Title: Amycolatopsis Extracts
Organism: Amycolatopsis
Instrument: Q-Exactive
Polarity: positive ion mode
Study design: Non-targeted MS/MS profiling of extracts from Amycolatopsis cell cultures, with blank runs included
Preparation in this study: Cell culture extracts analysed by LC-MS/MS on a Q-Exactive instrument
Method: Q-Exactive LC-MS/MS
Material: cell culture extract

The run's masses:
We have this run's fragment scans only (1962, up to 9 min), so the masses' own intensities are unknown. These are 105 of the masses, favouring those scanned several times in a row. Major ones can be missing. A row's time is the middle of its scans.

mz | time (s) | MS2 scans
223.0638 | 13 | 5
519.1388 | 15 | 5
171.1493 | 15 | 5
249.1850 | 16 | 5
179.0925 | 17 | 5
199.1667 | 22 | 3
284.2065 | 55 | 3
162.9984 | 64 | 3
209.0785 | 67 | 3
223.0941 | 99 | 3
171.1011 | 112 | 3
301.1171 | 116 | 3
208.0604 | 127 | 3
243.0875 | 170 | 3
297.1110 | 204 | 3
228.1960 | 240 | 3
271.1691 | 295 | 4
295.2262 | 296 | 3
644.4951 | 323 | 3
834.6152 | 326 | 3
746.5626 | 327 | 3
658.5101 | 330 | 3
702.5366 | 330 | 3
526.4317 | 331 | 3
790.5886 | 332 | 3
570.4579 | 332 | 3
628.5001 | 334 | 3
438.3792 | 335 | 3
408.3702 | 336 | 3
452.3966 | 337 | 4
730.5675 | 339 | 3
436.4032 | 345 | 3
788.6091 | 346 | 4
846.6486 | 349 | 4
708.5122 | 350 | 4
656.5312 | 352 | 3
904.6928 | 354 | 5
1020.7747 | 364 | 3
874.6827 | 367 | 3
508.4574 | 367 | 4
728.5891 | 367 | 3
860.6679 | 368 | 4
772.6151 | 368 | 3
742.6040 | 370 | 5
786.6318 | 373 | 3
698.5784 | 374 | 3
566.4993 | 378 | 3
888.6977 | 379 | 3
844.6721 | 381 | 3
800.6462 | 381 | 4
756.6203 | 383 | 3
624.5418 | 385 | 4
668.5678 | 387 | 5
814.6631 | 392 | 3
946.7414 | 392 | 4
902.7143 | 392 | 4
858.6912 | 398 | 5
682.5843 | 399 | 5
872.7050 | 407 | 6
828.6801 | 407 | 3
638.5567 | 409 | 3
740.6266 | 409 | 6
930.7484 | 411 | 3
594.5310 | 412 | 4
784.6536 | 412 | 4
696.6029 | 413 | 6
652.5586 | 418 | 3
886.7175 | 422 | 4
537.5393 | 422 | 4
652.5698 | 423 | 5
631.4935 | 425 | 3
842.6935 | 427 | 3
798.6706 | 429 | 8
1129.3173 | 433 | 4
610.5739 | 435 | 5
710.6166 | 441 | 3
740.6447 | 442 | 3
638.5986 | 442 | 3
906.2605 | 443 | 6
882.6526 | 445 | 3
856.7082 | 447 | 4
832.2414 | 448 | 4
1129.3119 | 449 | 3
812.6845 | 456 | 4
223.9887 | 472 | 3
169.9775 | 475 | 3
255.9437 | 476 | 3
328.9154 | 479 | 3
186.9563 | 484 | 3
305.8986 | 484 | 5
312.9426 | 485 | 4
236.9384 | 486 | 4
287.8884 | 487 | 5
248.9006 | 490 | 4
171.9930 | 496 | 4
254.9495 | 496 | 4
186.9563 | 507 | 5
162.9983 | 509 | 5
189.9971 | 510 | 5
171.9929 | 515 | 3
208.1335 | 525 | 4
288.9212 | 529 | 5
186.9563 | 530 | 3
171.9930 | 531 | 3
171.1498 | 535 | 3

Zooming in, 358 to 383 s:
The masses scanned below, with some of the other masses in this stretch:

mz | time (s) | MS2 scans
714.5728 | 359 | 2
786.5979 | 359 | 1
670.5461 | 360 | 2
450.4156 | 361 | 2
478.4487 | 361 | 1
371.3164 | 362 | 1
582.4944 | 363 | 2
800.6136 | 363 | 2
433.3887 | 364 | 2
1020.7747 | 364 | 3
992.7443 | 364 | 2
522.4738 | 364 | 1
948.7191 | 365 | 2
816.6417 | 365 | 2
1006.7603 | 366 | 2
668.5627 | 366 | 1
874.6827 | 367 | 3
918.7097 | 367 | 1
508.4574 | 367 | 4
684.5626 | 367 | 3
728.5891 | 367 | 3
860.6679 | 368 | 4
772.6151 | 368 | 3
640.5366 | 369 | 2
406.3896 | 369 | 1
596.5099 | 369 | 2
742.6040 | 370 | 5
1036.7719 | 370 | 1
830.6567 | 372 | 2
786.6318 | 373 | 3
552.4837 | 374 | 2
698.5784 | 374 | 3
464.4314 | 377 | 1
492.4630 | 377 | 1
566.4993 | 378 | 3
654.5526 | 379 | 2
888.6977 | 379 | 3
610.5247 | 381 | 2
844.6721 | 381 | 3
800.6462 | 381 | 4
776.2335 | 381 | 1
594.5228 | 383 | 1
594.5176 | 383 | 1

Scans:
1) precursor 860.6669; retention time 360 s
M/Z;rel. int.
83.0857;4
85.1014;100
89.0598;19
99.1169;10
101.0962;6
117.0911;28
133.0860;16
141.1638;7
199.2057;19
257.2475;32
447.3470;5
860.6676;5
Tentatively CCCCCCCCCCCCCCCCCCOCCOCCOCCOCCOCCOCCOCCOCCOCCOCCOCCOCCOCCO or a related isomer (C44H90O14, [M+NH4]+). Estimated probability 0.51. Likely class: Organooxygen compounds. A better scan would help confirm this.

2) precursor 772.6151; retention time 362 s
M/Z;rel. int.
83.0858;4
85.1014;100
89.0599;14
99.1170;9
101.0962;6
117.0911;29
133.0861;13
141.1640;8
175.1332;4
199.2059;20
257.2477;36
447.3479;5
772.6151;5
Tentative composition C40H86NO12+. Estimated probability 0.58.
Structure candidates for C40H82O12 [M+NH4]+, most likely first: CCCCCCCCCCOCC(C)OCC(C)OCC(C)OCC(C)OCC(C)OCC(C)OCC(C)OCC(C)OCCOCCOCCO (in silico) (0.19); none of these (0.81)

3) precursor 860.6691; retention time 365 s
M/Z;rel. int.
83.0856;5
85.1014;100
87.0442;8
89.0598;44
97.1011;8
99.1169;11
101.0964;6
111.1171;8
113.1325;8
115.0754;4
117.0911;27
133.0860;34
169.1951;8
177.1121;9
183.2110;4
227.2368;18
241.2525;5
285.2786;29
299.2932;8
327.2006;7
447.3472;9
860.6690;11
Tentatively CCCCCCCCCCCCCCCCCCOCCOCCOCCOCCOCCOCCOCCOCCOCCOCCOCCOCCOCCO or a related isomer (C44H90O14, [M+NH4]+). Estimated probability 0.51.

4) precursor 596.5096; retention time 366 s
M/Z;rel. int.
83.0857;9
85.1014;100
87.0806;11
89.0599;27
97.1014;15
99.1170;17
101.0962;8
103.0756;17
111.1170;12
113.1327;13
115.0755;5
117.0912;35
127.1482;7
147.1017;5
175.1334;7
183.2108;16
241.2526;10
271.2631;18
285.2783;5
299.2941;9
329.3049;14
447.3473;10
Tentatively CCCCCCCCCCCCCCCOCC(C)OCC(C)OCC(C)OCCOCCOCCOCCO or a related isomer (C32H66O8, [M+NH4]+). Estimated probability 0.51. Likely class: Organooxygen compounds.

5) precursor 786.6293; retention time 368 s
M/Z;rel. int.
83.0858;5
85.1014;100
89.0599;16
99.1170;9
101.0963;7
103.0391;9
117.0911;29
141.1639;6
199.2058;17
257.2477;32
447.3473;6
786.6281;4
C41H88NO12+; most likely C41H84O12 as [M+NH4]+. No structure assigned. A better scan would help confirm this. Estimated probability 0.80.

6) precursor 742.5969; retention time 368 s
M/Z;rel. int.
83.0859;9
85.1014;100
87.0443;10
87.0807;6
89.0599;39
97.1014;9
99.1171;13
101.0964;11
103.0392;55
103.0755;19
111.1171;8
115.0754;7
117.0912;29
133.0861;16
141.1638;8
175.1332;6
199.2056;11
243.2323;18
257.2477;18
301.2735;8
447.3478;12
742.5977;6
Low-mass fragments fit 103.0392 C4H7O3+, 99.1171 C7H15+, 89.0599 C4H9O2+, 87.0443 C4H7O2+, 85.1014 C6H13+. Often a marker: 89.0599 (polyethylene glycol unit); isomers are possible. No confident formula. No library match.

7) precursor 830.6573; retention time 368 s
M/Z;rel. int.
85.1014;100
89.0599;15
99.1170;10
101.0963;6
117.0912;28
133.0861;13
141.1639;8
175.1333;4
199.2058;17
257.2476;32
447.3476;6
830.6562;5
C43H92NO13+; most likely C43H88O13 as [M+NH4]+. No structure assigned. A better scan would help confirm this. Estimated probability 0.86.

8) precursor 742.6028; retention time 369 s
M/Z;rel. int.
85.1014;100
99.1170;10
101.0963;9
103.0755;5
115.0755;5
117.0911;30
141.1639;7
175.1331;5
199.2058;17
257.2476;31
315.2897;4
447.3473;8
C39H84NO11+; most likely C39H80O11 as [M+NH4]+. No structure assigned. Estimated probability 0.78. Likely class: Organooxygen compounds. A better scan would help confirm this.

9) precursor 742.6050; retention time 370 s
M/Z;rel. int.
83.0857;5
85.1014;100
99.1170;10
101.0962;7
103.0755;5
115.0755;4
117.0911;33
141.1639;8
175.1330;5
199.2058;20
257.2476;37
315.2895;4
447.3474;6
C39H84NO11+; most likely C39H80O11 as [M+NH4]+. No structure assigned. A better scan would help confirm this. Estimated probability 0.79.

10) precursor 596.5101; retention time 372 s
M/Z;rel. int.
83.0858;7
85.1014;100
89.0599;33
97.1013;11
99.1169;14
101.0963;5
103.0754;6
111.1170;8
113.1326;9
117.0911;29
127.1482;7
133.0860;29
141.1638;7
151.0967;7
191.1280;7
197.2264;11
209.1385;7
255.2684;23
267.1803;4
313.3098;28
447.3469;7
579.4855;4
C32H70NO8+; most likely C32H66O8 as [M+NH4]+. No structure assigned. Estimated probability 0.73.
Structure candidates for C32H66O8 [M+NH4]+, most likely first: CCCCCCCCCCCCCCOCC(C)OCC(C)OCC(C)OCC(C)OCCOCCOCCO (0.27); CCCCCCCCCCCCCOCC(C)OCC(C)OCC(C)OCC(C)OCC(C)OCCOCCO (0.09); CCCCCCCCCCCCCCCOCC(C)OCC(C)OCC(C)OCCOCCOCCOCCO (0.06); CCCCCCCCCCCCCCCCCCOCCOCCOCCOCCOCCOCCOCCO (0.03); none of these (0.55)

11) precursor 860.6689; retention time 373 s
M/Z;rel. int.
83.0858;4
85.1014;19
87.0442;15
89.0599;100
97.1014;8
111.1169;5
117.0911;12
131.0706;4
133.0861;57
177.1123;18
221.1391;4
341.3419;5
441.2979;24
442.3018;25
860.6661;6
Tentative composition C44H94NO14+. Estimated probability 0.80.

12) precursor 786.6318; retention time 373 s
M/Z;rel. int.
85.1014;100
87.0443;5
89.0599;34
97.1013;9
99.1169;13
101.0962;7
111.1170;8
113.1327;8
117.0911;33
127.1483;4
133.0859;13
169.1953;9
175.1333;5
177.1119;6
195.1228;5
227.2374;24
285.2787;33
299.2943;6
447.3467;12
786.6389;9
C41H88NO12+; most likely C41H84O12 as [M+NH4]+. No structure assigned. A better scan would help confirm this. Estimated probability 0.79.

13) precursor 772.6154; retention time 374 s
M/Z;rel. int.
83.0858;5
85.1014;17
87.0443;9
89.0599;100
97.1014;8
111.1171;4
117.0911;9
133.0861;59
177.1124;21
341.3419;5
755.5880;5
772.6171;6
[M+NH4]+ of C40H82O12; probably CCCCCCCCCCCCCCCCCCOCCOCCOCCOCCOCCOCCOCCOCCOCCOCCOCCO or a near isomer. Estimated probability 0.71.

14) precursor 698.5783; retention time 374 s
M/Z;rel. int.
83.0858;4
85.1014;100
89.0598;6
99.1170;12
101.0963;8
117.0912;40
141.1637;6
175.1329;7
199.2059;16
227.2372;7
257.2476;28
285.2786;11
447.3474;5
C37H80NO10+; most likely C37H76O10 as [M+NH4]+. No structure assigned. Estimated probability 0.82.
Structure candidates for C37H76O10 [M+NH4]+, most likely first: CCCCCCCCCCOCC(C)OCC(C)OCC(C)OCC(C)OCC(C)OCC(C)OCC(C)OCC(C)OCC(C)O (in silico) (0.19); none of these (0.81)

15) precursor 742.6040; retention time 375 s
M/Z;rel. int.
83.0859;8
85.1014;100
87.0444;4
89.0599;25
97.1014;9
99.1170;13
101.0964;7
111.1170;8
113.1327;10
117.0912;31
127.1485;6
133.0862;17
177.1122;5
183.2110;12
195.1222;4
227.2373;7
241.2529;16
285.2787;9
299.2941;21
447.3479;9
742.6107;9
C39H84NO11+; most likely C39H80O11 as [M+NH4]+. No structure assigned. A better scan would help confirm this. Estimated probability 0.81.

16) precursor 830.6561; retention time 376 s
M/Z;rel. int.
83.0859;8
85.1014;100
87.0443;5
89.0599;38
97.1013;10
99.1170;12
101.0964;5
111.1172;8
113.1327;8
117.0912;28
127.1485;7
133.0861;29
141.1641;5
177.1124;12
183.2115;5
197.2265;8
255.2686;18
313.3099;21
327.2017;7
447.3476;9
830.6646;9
C43H92NO13+; most likely C43H88O13 as [M+NH4]+. No structure assigned. Estimated probability 0.90.

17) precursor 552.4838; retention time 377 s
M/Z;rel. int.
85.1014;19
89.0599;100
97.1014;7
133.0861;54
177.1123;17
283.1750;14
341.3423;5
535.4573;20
Losses from the precursor: NH3 to 535.4573. Tentatively CCCCCCCCCCCCCCCCCCOCCOCCOCCOCCOCCOCCO or a related isomer (C30H62O7, [M+NH4]+). Estimated probability 0.65. Likely class: Organooxygen compounds.

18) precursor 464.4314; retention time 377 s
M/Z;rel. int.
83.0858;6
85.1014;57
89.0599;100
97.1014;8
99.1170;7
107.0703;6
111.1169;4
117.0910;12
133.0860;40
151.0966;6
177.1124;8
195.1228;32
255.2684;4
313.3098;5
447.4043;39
Losses from the precursor: NH3 to 447.4043. Tentatively 2-[2-[2-(2-octadecoxyethoxy)ethoxy]ethoxy]ethanol, CCCCCCCCCCCCCCCCCCOCCOCCOCCOCCO or a related isomer (C26H54O5, [M+NH4]+). Estimated probability 0.68.

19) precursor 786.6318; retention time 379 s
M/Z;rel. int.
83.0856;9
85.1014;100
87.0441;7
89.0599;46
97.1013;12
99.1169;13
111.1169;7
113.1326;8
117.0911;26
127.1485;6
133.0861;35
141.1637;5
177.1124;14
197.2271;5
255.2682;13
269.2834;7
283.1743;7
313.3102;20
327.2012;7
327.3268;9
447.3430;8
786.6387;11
Tentatively CCCCCCCCCCCCCCOCC(C)OCC(C)OCC(C)OCC(C)OCC(C)OCCOCCOCCOCCOCCOCCO or a related isomer (C41H84O12, [M+NH4]+). Estimated probability 0.51.
Structure candidates for C41H84O12 [M+NH4]+, most likely first: CCCCCCCCCCCCCCOCC(C)OCC(C)OCC(C)OCC(C)OCC(C)OCCOCCOCCOCCOCCOCCO (0.11); none of these (0.89)

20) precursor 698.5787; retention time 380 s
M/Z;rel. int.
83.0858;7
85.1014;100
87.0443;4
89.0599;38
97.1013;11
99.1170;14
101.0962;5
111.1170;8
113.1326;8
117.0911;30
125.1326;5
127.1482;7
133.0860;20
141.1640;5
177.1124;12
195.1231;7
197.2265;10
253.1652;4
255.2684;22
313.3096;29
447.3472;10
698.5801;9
C37H80NO10+; most likely C37H76O10 as [M+NH4]+. No structure assigned. A better scan would help confirm this. Estimated probability 0.75.
Structure candidates for C37H76O10 [M+NH4]+, most likely first: CCCCCCCCCCOCC(C)OCC(C)OCC(C)OCC(C)OCC(C)OCC(C)OCC(C)OCC(C)OCC(C)O (in silico) (0.13); none of these (0.87)

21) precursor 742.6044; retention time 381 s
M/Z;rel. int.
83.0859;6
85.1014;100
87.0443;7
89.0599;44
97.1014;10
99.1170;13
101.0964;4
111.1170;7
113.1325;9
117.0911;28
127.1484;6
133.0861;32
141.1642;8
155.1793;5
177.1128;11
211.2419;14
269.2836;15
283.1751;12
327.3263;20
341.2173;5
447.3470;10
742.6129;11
C39H84NO11+; most likely C39H80O11 as [M+NH4]+. No structure assigned. A better scan would help confirm this. Estimated probability 0.79.

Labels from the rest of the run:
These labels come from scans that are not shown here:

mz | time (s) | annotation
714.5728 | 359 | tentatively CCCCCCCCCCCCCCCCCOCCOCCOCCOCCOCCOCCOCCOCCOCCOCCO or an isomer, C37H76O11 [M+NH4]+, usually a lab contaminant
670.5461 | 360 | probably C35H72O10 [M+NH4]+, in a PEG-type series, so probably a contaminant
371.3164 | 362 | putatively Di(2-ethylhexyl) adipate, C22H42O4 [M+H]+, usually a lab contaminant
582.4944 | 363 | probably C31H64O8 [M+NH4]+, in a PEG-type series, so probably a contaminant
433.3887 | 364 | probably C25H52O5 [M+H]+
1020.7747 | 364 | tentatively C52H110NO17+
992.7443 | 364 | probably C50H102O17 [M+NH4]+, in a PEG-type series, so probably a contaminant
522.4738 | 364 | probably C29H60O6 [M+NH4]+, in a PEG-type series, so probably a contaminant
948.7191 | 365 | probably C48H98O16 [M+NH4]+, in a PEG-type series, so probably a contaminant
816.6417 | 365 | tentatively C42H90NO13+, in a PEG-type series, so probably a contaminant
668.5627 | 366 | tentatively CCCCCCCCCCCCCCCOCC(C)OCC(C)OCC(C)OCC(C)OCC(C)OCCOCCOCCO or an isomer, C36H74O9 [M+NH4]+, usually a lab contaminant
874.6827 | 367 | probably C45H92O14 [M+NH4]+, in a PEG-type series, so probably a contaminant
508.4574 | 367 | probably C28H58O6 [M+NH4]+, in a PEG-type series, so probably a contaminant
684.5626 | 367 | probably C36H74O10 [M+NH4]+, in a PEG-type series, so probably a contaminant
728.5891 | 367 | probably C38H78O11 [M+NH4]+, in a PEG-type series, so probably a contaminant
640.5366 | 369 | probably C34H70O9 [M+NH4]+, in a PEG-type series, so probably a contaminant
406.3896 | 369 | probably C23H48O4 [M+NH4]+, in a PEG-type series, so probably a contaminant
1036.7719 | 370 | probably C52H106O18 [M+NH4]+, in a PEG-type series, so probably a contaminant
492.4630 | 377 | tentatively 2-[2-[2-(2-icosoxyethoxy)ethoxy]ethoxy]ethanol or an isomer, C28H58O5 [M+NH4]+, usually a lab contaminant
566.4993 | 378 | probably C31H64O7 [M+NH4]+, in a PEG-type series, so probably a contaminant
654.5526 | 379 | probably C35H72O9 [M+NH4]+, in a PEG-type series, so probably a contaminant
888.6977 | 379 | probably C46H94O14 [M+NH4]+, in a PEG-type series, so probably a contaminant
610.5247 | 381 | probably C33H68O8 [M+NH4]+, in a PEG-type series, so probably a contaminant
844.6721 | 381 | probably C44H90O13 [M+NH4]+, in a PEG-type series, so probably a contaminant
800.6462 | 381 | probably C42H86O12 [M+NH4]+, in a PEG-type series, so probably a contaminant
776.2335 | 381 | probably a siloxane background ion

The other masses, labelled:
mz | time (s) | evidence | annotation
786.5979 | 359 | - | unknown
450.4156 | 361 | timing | probably [M+NH4]+ of the molecule that gives 433.3887 (C25H52O5)
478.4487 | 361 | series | probably a PEG-type polymer or detergent, one of a series 44.026 Da apart in neutral mass
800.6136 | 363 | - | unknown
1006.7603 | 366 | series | probably a PEG-type polymer or detergent, one of a series 44.026 Da apart in neutral mass
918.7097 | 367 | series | probably a PEG-type polymer or detergent, one of a series 44.026 Da apart in neutral mass
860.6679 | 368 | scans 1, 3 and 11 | tentatively CCCCCCCCCCCCCCCCCCOCCOCCOCCOCCOCCOCCOCCOCCOCCOCCOCCOCCOCCO or an isomer, C44H90O14 [M+NH4]+, usually a lab contaminant
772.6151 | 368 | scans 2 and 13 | likely CCCCCCCCCCCCCCCCCCOCCOCCOCCOCCOCCOCCOCCOCCOCCOCCOCCO or an isomer, C40H82O12 [M+NH4]+, usually a lab contaminant
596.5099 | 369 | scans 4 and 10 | tentatively CCCCCCCCCCCCCCCOCC(C)OCC(C)OCC(C)OCCOCCOCCOCCO or an isomer, C32H66O8 [M+NH4]+, usually a lab contaminant
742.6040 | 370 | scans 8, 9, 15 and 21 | probably C39H80O11 [M+NH4]+, in a PEG-type series, so probably a contaminant
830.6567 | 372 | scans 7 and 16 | probably C43H88O13 [M+NH4]+, in a PEG-type series, so probably a contaminant
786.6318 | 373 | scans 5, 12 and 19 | tentatively CCCCCCCCCCCCCCOCC(C)OCC(C)OCC(C)OCC(C)OCC(C)OCCOCCOCCOCCOCCOCCO or an isomer, C41H84O12 [M+NH4]+, usually a lab contaminant
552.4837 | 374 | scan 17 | tentatively CCCCCCCCCCCCCCCCCCOCCOCCOCCOCCOCCOCCO or an isomer, C30H62O7 [M+NH4]+, usually a lab contaminant
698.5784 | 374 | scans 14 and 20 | probably C37H76O10 [M+NH4]+, in a PEG-type series, so probably a contaminant
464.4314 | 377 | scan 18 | tentatively 2-[2-[2-(2-octadecoxyethoxy)ethoxy]ethoxy]ethanol or an isomer, C26H54O5 [M+NH4]+, usually a lab contaminant
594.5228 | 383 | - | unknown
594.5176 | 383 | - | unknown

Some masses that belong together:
- At 364 s, 2 masses probably come from one molecule, C25H52O5: 433.3887 [M+H]+ and 450.4156 [M+NH4]+.